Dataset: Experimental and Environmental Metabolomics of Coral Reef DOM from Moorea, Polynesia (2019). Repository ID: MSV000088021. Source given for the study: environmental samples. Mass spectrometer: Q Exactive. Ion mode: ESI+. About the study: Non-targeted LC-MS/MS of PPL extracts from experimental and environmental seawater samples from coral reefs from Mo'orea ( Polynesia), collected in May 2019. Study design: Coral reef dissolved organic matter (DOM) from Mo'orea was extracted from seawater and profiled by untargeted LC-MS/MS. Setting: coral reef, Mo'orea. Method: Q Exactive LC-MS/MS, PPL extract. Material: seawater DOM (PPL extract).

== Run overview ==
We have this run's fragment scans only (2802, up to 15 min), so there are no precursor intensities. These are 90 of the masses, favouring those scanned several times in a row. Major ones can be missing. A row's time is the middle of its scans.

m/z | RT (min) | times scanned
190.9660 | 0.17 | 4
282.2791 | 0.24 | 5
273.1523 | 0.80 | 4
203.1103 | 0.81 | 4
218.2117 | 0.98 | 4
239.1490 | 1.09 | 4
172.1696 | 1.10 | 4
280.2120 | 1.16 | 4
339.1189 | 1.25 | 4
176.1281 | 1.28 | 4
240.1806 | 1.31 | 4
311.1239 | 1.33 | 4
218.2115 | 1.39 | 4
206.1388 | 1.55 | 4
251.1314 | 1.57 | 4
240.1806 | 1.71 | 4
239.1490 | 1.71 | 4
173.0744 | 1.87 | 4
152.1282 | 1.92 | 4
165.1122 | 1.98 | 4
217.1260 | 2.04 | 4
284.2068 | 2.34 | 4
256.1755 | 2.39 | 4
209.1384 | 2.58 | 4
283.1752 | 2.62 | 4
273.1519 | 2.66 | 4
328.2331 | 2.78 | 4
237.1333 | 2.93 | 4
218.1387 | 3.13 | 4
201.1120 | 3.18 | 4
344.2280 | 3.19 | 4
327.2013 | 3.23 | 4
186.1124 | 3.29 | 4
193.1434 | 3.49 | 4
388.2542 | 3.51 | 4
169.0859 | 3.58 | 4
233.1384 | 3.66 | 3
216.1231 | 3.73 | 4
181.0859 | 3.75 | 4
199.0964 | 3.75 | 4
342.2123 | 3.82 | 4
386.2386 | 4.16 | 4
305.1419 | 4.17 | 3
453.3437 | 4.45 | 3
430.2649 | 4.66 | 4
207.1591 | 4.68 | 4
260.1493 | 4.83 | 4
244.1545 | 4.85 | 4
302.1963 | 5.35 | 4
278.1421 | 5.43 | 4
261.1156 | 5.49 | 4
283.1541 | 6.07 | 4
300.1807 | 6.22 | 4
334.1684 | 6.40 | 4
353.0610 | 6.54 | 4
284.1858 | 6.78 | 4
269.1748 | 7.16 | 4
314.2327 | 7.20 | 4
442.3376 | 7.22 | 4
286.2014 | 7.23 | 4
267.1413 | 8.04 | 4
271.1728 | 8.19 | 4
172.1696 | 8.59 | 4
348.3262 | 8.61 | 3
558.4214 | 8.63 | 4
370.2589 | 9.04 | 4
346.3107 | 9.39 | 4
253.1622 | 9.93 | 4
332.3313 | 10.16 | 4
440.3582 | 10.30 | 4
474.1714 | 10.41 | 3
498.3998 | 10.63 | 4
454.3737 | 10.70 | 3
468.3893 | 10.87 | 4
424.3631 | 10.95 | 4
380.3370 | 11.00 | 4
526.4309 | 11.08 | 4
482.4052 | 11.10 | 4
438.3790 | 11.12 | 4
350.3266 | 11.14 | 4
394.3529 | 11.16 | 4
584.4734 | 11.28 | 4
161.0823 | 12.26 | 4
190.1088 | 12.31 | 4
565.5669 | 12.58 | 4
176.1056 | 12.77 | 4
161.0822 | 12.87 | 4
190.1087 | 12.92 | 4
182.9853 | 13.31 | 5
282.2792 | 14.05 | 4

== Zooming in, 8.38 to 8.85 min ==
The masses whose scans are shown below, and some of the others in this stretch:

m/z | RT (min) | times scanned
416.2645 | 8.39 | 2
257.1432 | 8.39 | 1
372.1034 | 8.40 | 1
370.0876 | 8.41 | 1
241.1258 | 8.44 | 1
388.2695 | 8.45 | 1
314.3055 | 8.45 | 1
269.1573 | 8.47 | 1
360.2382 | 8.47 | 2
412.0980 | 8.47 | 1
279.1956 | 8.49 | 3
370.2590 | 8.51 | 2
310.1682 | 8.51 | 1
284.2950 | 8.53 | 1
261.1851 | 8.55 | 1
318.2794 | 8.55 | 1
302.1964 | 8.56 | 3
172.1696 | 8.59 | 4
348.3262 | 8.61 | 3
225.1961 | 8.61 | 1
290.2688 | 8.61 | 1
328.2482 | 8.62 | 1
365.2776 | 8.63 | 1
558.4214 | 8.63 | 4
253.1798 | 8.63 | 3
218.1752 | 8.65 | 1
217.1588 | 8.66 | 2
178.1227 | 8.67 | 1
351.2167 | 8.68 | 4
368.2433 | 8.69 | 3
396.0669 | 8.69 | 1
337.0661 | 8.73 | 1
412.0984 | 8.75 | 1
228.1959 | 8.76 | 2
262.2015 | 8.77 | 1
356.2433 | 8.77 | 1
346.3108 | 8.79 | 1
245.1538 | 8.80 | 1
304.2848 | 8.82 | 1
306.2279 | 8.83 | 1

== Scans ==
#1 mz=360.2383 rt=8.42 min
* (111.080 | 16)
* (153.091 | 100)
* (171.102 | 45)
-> C18H34NO6+; most likely C18H30O6 as [M+NH4]+. No structure assigned.
Peaks:
- m/z 111.080 C7H11O+
- m/z 153.091 C9H13O2+
- m/z 171.102 C9H15O3+

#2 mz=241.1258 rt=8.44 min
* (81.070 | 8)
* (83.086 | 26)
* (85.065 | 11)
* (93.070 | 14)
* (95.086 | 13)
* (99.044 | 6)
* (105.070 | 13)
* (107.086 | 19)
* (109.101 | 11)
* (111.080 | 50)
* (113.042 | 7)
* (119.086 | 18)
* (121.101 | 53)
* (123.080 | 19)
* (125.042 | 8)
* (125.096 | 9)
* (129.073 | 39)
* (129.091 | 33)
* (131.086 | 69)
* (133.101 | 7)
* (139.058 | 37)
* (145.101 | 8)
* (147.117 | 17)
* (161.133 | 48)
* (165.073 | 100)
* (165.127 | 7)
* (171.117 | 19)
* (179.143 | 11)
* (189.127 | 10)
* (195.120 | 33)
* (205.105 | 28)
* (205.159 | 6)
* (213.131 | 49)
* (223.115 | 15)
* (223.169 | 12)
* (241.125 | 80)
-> Ion formula C13H21O2S+; adduct and structure open.
Peaks:
- m/z 81.070 C6H9+
- m/z 83.086 C6H11+
- m/z 85.065 C5H9O+
- m/z 93.070 C7H9+
- m/z 95.086 C7H11+
- m/z 99.044 C5H7O2+
- m/z 105.070 C8H9+
- m/z 107.086 C8H11+
- m/z 109.101 C8H13+
- m/z 111.080 C7H11O+
- m/z 113.042 C6H9S+
- m/z 119.086 C9H11+
- m/z 121.101 C9H13+
- m/z 125.042 C7H9S+
- m/z 125.096 C8H13O+
- m/z 129.073 C7H13S+
- m/z 129.091 C7H13O2+
- m/z 131.086 C10H11+
- m/z 133.101 C10H13+
- m/z 139.058 C8H11S+
- m/z 145.101 C11H13+
- m/z 147.117 C11H15+ (loss of C2H6O2S)
- m/z 161.133 C12H17+ (loss of CH4O2S)
- m/z 165.073 C10H13S+ (loss of C3H8O2)
- m/z 165.127 C11H17O+ (loss of C2H4OS)
- m/z 171.117 C13H15+
- m/z 179.143 C12H19O+ (loss of CH2OS)
- m/z 189.127 C13H17O+
- m/z 195.120 C12H19S+ (loss of CH2O2)
- m/z 205.105 C13H17S+ (loss of 2 H2O)
- m/z 213.131 C12H21OS+ (loss of CO)
- m/z 223.115 C13H19OS+ (loss of H2O)
- m/z 241.125 C13H21O2S+ precursor

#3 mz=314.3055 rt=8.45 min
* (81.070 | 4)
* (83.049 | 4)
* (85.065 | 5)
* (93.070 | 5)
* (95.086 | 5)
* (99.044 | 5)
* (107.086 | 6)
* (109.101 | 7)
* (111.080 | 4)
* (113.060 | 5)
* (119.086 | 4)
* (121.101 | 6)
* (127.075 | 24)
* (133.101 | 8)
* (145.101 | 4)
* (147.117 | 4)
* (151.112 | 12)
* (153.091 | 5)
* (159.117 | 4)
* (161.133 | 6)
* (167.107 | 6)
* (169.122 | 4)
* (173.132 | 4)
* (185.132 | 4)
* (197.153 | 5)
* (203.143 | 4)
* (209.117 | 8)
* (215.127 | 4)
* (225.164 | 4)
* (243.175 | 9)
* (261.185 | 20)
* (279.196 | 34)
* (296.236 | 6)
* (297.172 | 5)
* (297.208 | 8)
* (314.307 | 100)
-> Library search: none. Formula: undetermined. By mass alone: 113.060 C6H9O2+, 111.080 C7H11O+, 109.101 C8H13+, 107.086 C8H11+, 99.044 C5H7O2+, 95.086 C7H11+, 93.070 C7H9+, 85.065 C5H9O+, 83.049 C5H7O+, 81.070 C6H9+.

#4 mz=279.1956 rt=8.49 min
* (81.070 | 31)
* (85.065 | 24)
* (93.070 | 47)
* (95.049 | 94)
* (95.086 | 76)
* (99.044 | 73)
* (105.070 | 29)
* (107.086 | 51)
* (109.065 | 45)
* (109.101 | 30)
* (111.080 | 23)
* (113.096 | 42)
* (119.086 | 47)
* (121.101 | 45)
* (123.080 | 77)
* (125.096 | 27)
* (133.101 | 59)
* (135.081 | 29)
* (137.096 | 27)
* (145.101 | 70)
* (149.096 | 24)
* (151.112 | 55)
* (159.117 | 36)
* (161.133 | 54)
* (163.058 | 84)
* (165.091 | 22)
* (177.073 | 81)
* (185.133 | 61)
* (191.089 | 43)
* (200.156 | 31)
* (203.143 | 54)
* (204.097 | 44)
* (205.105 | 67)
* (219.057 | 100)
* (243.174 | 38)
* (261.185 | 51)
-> Ion formula C17H27O3+; adduct and structure open.
Chance of each structure for C17H26O3 [M+H]+:
- C=C(C)C(CCC(C)=O)CC1OC1(C)CC=CC(C)=O 21%
- CC(C=C=C1C(C)(C)CC(O)CC1(C)O)=CC=CCO 4%
- none of these 75%
Peaks:
- m/z 81.070 C6H9+
- m/z 85.065 C5H9O+
- m/z 93.070 C7H9+
- m/z 95.049 C6H7O+
- m/z 95.086 C7H11+
- m/z 99.044 C5H7O2+
- m/z 105.070 C8H9+
- m/z 107.086 C8H11+
- m/z 109.065 C7H9O+
- m/z 109.101 C8H13+
- m/z 111.080 C7H11O+
- m/z 113.096 C7H13O+
- m/z 119.086 C9H11+
- m/z 121.101 C9H13+
- m/z 125.096 C8H13O+
- m/z 133.101 C10H13+
- m/z 135.081 C9H11O+
- m/z 137.096 C9H13O+
- m/z 145.101 C11H13+
- m/z 149.096 C10H13O+
- m/z 151.112 C10H15O+
- m/z 159.117 C12H15+
- m/z 161.133 C12H17+
- m/z 165.091 C10H13O2+
- m/z 185.133 C14H17+
- m/z 200.156 C15H20+•
- m/z 203.143 C14H19O+ (loss of C3H8O2)
- m/z 243.174 C17H23O+ (loss of 2 H2O)
- m/z 261.185 C17H25O2+ (loss of H2O)

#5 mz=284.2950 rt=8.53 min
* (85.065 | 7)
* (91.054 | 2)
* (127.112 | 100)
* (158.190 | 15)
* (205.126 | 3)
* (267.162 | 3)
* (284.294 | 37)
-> Ion formula C18H38NO+; adduct and structure open.
Peaks:
- m/z 85.065 C5H9O+
- m/z 127.112 C8H15O+
- m/z 158.190 C10H24N+
- m/z 284.294 C18H38NO+ precursor

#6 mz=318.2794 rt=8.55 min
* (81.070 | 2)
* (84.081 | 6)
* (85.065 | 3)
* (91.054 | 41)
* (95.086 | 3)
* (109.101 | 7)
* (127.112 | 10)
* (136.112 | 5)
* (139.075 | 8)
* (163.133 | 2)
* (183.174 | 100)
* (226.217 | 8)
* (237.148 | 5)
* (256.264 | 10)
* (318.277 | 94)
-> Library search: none. Tentative formulas, best first: C21H36NO+ 0.77. Top candidate: [M+H]+ of C21H35NO. Under C21H36NO+: assigned ions: 226.217 C14H28NO+, 183.174 C12H23O+, 136.112 C9H14N+, 127.112 C8H15O+, 109.101 C8H13+, 91.054 C7H7+, 84.081 C5H10N+.

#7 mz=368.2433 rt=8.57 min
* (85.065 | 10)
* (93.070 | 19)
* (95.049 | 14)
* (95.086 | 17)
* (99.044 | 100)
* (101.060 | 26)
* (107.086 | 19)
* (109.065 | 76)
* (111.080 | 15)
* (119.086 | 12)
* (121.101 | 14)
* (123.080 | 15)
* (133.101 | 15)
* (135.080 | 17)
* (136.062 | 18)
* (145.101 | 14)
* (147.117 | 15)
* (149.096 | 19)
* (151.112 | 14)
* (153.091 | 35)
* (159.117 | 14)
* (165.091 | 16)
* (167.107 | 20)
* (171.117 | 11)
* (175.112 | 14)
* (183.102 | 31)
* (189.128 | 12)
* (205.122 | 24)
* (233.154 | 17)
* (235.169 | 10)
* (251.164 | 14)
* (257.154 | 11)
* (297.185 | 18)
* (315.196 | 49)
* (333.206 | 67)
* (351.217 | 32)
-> C20H34NO5+; most likely C20H30O5 as [M+NH4]+. No structure assigned. This scan alone may not settle the call.
Peaks:
- m/z 85.065 C5H9O+
- m/z 93.070 C7H9+
- m/z 95.049 C6H7O+
- m/z 95.086 C7H11+
- m/z 99.044 C5H7O2+
- m/z 101.060 C5H9O2+
- m/z 107.086 C8H11+
- m/z 109.065 C7H9O+
- m/z 111.080 C7H11O+
- m/z 119.086 C9H11+
- m/z 121.101 C9H13+
- m/z 133.101 C10H13+
- m/z 135.080 C9H11O+
- m/z 145.101 C11H13+
- m/z 147.117 C11H15+
- m/z 149.096 C10H13O+
- m/z 151.112 C10H15O+
- m/z 153.091 C9H13O2+
- m/z 159.117 C12H15+
- m/z 165.091 C10H13O2+
- m/z 167.107 C10H15O2+
- m/z 171.117 C13H15+
- m/z 175.112 C12H15O+
- m/z 183.102 C10H15O3+
- m/z 189.128 C13H17O+
- m/z 205.122 C13H17O2+
- m/z 233.154 C15H21O2+
- m/z 235.169 C15H23O2+
- m/z 251.164 C15H23O3+
- m/z 257.154 C17H21O2+
- m/z 297.185 C20H25O2+
- m/z 315.196 C20H27O3+ (loss of 2 H2O + NH3)
- m/z 333.206 C20H29O4+ (loss of H2O + NH3)
- m/z 351.217 C20H31O5+ (loss of NH3)

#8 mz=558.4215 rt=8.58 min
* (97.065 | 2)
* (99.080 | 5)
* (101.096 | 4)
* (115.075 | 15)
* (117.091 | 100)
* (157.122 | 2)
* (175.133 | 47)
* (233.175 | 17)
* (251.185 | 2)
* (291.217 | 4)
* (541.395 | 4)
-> Tentatively PPG (9), CC(O)COC(C)COC(C)COC(C)COC(C)COC(C)COC(C)COC(C)COC(C)CO (C27H56O10, [M+NH4]+). Class: Organooxygen compounds.
Chance of each structure for C27H56O10 [M+NH4]+:
- PPG (9), CC(O)COC(C)COC(C)COC(C)COC(C)COC(C)COC(C)COC(C)COC(C)CO 67%
- none of these 33%
Peaks:
- m/z 99.080 C6H11O+
- m/z 101.096 C6H13O+
- m/z 115.075 C6H11O2+
- m/z 117.091 C6H13O2+
- m/z 175.133 C9H19O3+
- m/z 233.175 C12H25O4+
- m/z 291.217 C15H31O5+

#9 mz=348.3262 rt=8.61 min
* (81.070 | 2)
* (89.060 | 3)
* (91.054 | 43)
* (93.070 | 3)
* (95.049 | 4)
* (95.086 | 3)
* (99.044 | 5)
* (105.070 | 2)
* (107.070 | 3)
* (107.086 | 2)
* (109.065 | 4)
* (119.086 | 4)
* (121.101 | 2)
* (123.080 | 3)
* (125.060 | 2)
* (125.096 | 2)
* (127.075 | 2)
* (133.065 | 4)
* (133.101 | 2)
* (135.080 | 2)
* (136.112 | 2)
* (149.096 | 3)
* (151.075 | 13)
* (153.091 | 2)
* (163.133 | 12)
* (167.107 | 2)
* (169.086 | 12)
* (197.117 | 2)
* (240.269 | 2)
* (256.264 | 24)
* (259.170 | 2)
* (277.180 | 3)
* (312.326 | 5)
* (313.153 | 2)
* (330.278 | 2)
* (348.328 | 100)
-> C23H42NO+; most likely C23H42NO as [M]+. No structure assigned.
Peaks:
- m/z 81.070 C6H9+
- m/z 91.054 C7H7+
- m/z 93.070 C7H9+
- m/z 95.049 C6H7O+
- m/z 95.086 C7H11+
- m/z 105.070 C8H9+
- m/z 107.086 C8H11+
- m/z 109.065 C7H9O+
- m/z 119.086 C9H11+
- m/z 121.101 C9H13+
- m/z 125.096 C8H13O+
- m/z 133.065 C9H9O+
- m/z 149.096 C10H13O+
- m/z 256.264 C16H34NO+ (loss of C7H8)
- m/z 348.328 C23H42NO+ precursor

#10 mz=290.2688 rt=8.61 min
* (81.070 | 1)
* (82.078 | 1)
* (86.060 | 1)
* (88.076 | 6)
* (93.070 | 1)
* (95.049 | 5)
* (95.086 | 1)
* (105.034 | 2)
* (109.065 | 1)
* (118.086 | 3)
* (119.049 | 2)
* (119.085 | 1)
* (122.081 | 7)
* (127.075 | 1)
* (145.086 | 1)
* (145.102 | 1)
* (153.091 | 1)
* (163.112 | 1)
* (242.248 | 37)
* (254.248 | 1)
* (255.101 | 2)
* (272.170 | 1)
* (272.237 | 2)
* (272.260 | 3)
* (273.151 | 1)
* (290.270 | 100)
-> C16H36NO3+; most likely C16H35NO3 as [M+H]+. No structure assigned.
Chance of each structure for C16H35NO3 [M+H]+:
- N,N-bis(2-hydroxyethyl)dodecan-1-amine oxide, CCCCCCCCCCCC[N+]([O-])(CCO)CCO 46%
- none of these 54%
Peaks:
- m/z 88.076 C4H10NO+
- m/z 95.049 C6H7O+
- m/z 118.086 C5H12NO2+
- m/z 122.081 C4H12NO3+
- m/z 242.248 C15H32NO+ (loss of CH4O2)
- m/z 290.270 C16H36NO3+ precursor

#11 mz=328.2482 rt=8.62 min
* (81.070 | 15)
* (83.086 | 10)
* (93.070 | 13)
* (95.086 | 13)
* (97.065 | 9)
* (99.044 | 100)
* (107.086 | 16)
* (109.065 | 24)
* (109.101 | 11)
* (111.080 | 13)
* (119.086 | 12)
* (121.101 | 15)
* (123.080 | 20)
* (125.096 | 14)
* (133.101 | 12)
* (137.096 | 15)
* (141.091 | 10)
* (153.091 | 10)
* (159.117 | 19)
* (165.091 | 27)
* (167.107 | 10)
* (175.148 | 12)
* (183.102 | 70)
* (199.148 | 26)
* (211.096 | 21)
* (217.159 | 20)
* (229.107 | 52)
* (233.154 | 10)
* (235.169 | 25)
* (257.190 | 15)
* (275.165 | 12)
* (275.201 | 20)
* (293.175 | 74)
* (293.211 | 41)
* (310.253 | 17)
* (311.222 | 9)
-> Best ion formula, uncertain: C18H34NO4+.
Peaks:
- m/z 81.070 C6H9+
- m/z 83.086 C6H11+
- m/z 93.070 C7H9+
- m/z 95.086 C7H11+
- m/z 97.065 C6H9O+
- m/z 99.044 C5H7O2+
- m/z 107.086 C8H11+
- m/z 109.065 C7H9O+
- m/z 109.101 C8H13+
- m/z 111.080 C7H11O+
- m/z 119.086 C9H11+
- m/z 121.101 C9H13+
- m/z 125.096 C8H13O+
- m/z 133.101 C10H13+
- m/z 137.096 C9H13O+
- m/z 141.091 C8H13O2+
- m/z 153.091 C9H13O2+
- m/z 159.117 C12H15+
- m/z 165.091 C10H13O2+
- m/z 167.107 C10H15O2+
- m/z 175.148 C13H19+
- m/z 183.102 C10H15O3+
- m/z 199.148 C15H19+
- m/z 217.159 C15H21O+
- m/z 233.154 C15H21O2+
- m/z 235.169 C15H23O2+
- m/z 257.190 C18H25O+
- m/z 275.201 C18H27O2+ (loss of 2 H2O + NH3)
- m/z 293.211 C18H29O3+ (loss of H2O + NH3)
- m/z 311.222 C18H31O4+ (loss of NH3)

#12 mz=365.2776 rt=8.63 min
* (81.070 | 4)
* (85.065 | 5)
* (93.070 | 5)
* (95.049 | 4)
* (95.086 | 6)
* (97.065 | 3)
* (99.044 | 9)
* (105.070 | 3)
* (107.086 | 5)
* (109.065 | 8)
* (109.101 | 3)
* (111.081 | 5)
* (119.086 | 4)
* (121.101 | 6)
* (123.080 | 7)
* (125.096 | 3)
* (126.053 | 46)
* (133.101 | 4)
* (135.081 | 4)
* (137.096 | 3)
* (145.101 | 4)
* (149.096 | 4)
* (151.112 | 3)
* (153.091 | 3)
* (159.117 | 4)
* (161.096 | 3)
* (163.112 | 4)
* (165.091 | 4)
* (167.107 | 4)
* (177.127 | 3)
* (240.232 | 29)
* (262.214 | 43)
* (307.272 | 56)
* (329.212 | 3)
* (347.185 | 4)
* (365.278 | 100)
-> [M+Na]+ of C19H38N2O3; probably Lauramidopropyl betaine, CCCCCCCCCCCC(=O)NCCC[N+](C)(C)CC(=O)[O-] or a near isomer. Class: Carboxylic acids and derivatives.
Peaks:
- m/z 81.070 C6H9+
- m/z 85.065 C5H9O+
- m/z 93.070 C7H9+
- m/z 95.049 C6H7O+
- m/z 95.086 C7H11+
- m/z 97.065 C6H9O+
- m/z 99.044 C5H7O2+
- m/z 105.070 C8H9+
- m/z 107.086 C8H11+
- m/z 109.065 C7H9O+
- m/z 109.101 C8H13+
- m/z 111.081 C7H11O+
- m/z 119.086 C9H11+
- m/z 121.101 C9H13+
- m/z 125.096 C8H13O+
- m/z 126.053 C4H9NNaO2+
- m/z 133.101 C10H13+
- m/z 135.081 C9H11O+
- m/z 137.096 C9H13O+
- m/z 145.101 C11H13+
- m/z 149.096 C10H13O+
- m/z 151.112 C10H15O+
- m/z 153.091 C9H13O2+
- m/z 159.117 C12H15+
- m/z 161.096 C11H13O+
- m/z 163.112 C11H15O+
- m/z 165.091 C10H13O2+
- m/z 167.107 C10H15O2+
- m/z 177.127 C12H17O+
- m/z 240.232 C15H30NO+
- m/z 262.214 C15H29NNaO+
- m/z 307.272 C17H36N2NaO+ (loss of C2H2O2)
- m/z 365.278 C19H38N2NaO3+ precursor

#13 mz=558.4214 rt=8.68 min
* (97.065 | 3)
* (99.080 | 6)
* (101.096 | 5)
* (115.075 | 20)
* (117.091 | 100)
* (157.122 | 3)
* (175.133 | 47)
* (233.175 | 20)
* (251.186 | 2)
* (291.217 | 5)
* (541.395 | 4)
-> Tentatively PPG (9), CC(O)COC(C)COC(C)COC(C)COC(C)COC(C)COC(C)COC(C)COC(C)CO (C27H56O10, [M+NH4]+). Class: Organooxygen compounds.
Chance of each structure for C27H56O10 [M+NH4]+:
- PPG (9), CC(O)COC(C)COC(C)COC(C)COC(C)COC(C)COC(C)COC(C)COC(C)CO 67%
- none of these 33%
Peaks:
- m/z 99.080 C6H11O+
- m/z 101.096 C6H13O+
- m/z 115.075 C6H11O2+
- m/z 117.091 C6H13O2+
- m/z 175.133 C9H19O3+
- m/z 233.175 C12H25O4+
- m/z 291.217 C15H31O5+

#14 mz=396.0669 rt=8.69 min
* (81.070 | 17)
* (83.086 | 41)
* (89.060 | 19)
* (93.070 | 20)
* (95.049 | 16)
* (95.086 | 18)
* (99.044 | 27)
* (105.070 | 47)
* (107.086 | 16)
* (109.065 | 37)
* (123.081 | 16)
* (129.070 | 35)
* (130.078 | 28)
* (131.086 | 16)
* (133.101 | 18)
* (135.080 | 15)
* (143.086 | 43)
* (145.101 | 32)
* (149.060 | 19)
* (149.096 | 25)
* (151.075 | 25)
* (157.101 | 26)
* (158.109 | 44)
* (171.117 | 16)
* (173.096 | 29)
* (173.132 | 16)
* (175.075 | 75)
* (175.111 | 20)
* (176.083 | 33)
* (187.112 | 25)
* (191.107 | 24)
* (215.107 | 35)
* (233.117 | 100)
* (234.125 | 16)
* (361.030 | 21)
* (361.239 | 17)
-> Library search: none. Tentative formulas, best first: C11H20NNaO11P+ 0.14; C18H19ClNO5S+ 0.10. Losses from the precursor: H2O + NH3 to 361.030. By mass alone: 173.132 C13H17+, 171.117 C13H15+, 157.101 C12H13+, 151.075 C9H11O2+, 149.096 C10H13O+, 145.101 C11H13+, 143.086 C11H11+, 135.080 C9H11O+, 133.101 C10H13+, 131.086 C10H11+, 129.070 C10H9+, 109.065 C7H9O+, 107.086 C8H11+, 105.070 C8H9+, 99.044 C5H7O2+, 95.086 C7H11+, 95.049 C6H7O+, 93.070 C7H9+, 89.060 C4H9O2+, 83.086 C6H11+, 81.070 C6H9+.

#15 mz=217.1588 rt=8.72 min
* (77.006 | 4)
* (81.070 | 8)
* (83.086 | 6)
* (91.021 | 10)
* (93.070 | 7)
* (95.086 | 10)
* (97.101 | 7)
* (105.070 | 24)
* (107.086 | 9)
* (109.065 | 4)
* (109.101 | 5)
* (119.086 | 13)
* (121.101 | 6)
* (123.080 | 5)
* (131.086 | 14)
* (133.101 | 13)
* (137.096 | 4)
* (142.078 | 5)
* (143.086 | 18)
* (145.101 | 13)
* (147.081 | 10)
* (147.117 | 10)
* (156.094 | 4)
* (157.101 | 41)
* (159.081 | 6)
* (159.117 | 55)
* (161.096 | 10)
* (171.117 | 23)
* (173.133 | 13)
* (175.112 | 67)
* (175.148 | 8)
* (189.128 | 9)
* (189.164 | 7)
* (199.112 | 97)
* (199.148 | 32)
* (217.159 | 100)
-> Ion formula C15H21O+; adduct and structure open.
Peaks:
- m/z 81.070 C6H9+
- m/z 83.086 C6H11+
- m/z 93.070 C7H9+
- m/z 95.086 C7H11+
- m/z 97.101 C7H13+
- m/z 105.070 C8H9+
- m/z 107.086 C8H11+
- m/z 109.065 C7H9O+
- m/z 109.101 C8H13+
- m/z 119.086 C9H11+ (loss of C6H10O)
- m/z 121.101 C9H13+ (loss of C6H8O)
- m/z 131.086 C10H11+ (loss of C5H10O)
- m/z 133.101 C10H13+ (loss of C5H8O)
- m/z 137.096 C9H13O+ (loss of C6H8)
- m/z 143.086 C11H11+ (loss of C4H10O)
- m/z 145.101 C11H13+ (loss of C4H8O)
- m/z 147.081 C10H11O+ (loss of C5H10)
- m/z 147.117 C11H15+ (loss of C4H6O)
- m/z 157.101 C12H13+ (loss of C3H8O)
- m/z 159.081 C11H11O+ (loss of C4H10)
- m/z 159.117 C12H15+ (loss of C3H6O)
- m/z 161.096 C11H13O+ (loss of C4H8)
- m/z 171.117 C13H15+ (loss of C2H6O)
- m/z 173.133 C13H17+ (loss of C2H4O)
- m/z 175.112 C12H15O+ (loss of C3H6)
- m/z 175.148 C13H19+ (loss of C2H2O)
- m/z 189.128 C13H17O+ (loss of C2H4)
- m/z 189.164 C14H21+ (loss of CO)
- m/z 199.148 C15H19+ (loss of H2O)
- m/z 217.159 C15H21O+ precursor

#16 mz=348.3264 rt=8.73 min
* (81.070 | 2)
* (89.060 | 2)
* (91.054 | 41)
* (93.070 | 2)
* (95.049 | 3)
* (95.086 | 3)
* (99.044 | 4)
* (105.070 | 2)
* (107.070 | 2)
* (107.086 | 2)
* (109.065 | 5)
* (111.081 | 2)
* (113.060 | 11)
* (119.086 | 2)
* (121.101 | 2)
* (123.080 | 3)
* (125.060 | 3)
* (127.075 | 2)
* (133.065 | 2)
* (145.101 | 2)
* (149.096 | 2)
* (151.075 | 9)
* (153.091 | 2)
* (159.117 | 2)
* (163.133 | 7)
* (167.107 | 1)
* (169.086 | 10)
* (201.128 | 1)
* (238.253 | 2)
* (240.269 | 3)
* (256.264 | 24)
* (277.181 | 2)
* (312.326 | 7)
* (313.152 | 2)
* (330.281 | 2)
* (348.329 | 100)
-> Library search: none. Tentative formulas, best first: C23H42NO+ 0.24. By mass alone: 127.075 C7H11O2+, 125.060 C7H9O2+, 121.101 C9H13+, 119.086 C9H11+, 113.060 C6H9O2+, 109.065 C7H9O+, 107.086 C8H11+, 107.070 C4H11O3+, 99.044 C5H7O2+, 95.086 C7H11+, 95.049 C6H7O+, 91.054 C7H7+.

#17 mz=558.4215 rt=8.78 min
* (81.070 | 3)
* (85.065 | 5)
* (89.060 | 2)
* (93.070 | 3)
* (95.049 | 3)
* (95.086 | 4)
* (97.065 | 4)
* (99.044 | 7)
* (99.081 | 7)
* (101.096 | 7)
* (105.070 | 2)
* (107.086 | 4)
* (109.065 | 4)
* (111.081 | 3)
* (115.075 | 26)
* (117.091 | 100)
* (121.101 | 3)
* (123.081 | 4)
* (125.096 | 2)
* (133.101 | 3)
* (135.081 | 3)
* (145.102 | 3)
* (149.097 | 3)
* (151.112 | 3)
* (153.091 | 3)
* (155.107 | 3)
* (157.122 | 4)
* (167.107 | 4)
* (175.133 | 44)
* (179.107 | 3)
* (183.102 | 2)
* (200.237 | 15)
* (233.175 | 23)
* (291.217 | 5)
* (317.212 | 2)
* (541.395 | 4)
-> [M+NH4]+ of C27H56O10, probably PPG (9), CC(O)COC(C)COC(C)COC(C)COC(C)COC(C)COC(C)COC(C)COC(C)CO.
Chance of each structure for C27H56O10 [M+NH4]+:
- PPG (9), CC(O)COC(C)COC(C)COC(C)COC(C)COC(C)COC(C)COC(C)COC(C)CO 81%
- none of these 19%
Peaks:
- m/z 85.065 C5H9O+
- m/z 95.086 C7H11+
- m/z 97.065 C6H9O+
- m/z 99.044 C5H7O2+
- m/z 99.081 C6H11O+
- m/z 101.096 C6H13O+
- m/z 109.065 C7H9O+
- m/z 115.075 C6H11O2+
- m/z 117.091 C6H13O2+
- m/z 157.122 C9H17O2+
- m/z 167.107 C10H15O2+
- m/z 175.133 C9H19O3+
- m/z 200.237 C13H30N+
- m/z 233.175 C12H25O4+
- m/z 291.217 C15H31O5+
- m/z 541.395 C27H57O10+ (loss of NH3)

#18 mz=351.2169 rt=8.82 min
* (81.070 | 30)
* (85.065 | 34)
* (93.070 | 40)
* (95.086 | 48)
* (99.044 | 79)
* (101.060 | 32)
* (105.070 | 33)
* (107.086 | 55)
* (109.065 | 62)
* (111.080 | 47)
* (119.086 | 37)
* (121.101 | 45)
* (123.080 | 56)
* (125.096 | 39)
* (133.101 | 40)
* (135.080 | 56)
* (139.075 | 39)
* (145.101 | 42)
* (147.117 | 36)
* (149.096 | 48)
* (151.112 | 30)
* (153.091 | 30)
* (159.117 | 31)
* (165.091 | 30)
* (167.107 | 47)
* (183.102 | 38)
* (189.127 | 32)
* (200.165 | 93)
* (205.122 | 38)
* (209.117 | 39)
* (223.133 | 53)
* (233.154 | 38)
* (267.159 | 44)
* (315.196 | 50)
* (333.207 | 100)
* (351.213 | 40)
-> C20H31O5+; most likely C20H30O5 as [M+H]+. No structure assigned.
Peaks:
- m/z 81.070 C6H9+
- m/z 85.065 C5H9O+
- m/z 93.070 C7H9+
- m/z 95.086 C7H11+
- m/z 99.044 C5H7O2+
- m/z 101.060 C5H9O2+
- m/z 105.070 C8H9+
- m/z 107.086 C8H11+
- m/z 109.065 C7H9O+
- m/z 111.080 C7H11O+
- m/z 119.086 C9H11+
- m/z 121.101 C9H13+
- m/z 125.096 C8H13O+
- m/z 133.101 C10H13+
- m/z 135.080 C9H11O+
- m/z 139.075 C8H11O2+
- m/z 145.101 C11H13+
- m/z 147.117 C11H15+
- m/z 149.096 C10H13O+
- m/z 151.112 C10H15O+
- m/z 153.091 C9H13O2+
- m/z 159.117 C12H15+
- m/z 165.091 C10H13O2+
- m/z 167.107 C10H15O2+
- m/z 183.102 C10H15O3+
- m/z 189.127 C13H17O+
- m/z 205.122 C13H17O2+
- m/z 209.117 C12H17O3+
- m/z 223.133 C13H19O3+
- m/z 233.154 C15H21O2+
- m/z 267.159 C15H23O4+ (loss of C5H8O)
- m/z 315.196 C20H27O3+ (loss of 2 H2O)
- m/z 333.207 C20H29O4+ (loss of H2O)
- m/z 351.213 C20H31O5+ precursor

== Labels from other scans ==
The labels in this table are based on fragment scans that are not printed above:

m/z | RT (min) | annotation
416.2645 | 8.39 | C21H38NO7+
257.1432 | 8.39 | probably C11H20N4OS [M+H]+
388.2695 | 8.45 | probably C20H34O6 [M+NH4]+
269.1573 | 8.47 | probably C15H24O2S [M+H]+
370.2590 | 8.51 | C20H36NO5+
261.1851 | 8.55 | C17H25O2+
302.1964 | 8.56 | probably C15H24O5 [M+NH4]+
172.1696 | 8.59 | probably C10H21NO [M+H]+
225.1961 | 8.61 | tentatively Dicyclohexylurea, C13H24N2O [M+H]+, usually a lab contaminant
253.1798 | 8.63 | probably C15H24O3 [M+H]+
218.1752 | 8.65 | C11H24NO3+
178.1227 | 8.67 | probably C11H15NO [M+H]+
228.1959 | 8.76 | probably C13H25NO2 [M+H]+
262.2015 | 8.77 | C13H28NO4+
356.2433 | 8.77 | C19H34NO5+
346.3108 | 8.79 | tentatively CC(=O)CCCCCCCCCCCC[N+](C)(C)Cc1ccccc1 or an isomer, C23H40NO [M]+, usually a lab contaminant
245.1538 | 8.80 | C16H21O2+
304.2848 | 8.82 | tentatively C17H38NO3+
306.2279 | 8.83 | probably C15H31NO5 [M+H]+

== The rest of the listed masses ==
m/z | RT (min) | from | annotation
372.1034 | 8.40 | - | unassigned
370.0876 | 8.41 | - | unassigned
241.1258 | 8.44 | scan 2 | C13H21O2S+
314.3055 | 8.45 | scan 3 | unassigned
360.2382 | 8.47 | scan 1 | probably C18H30O6 [M+NH4]+
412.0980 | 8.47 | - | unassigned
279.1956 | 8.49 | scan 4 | C17H27O3+
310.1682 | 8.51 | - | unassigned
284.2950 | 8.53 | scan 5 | C18H38NO+
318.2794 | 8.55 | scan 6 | unassigned
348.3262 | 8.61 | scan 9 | probably C23H42NO [M]+
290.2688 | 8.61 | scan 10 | probably C16H35NO3 [M+H]+
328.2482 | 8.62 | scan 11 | tentatively C18H34NO4+
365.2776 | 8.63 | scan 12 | likely Lauramidopropyl betaine or an isomer, C19H38N2O3 [M+Na]+, usually a lab contaminant
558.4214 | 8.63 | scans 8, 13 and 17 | likely PPG (9), C27H56O10 [M+NH4]+, usually a lab contaminant
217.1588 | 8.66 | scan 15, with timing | probably [M+H-2H2O]+ of the molecule that gives 253.1798 (C15H24O3)
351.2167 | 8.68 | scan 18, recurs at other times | probably C20H30O5 [M+H]+ (perhaps background, or a peak's tail)
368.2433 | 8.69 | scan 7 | probably C20H30O5 [M+NH4]+
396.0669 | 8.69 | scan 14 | unassigned
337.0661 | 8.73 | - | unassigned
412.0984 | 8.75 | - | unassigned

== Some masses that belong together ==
- At 8.63 min, 2 masses probably come from one molecule, C15H24O3: 253.1798 [M+H]+ and 217.1588 [M+H-2H2O]+.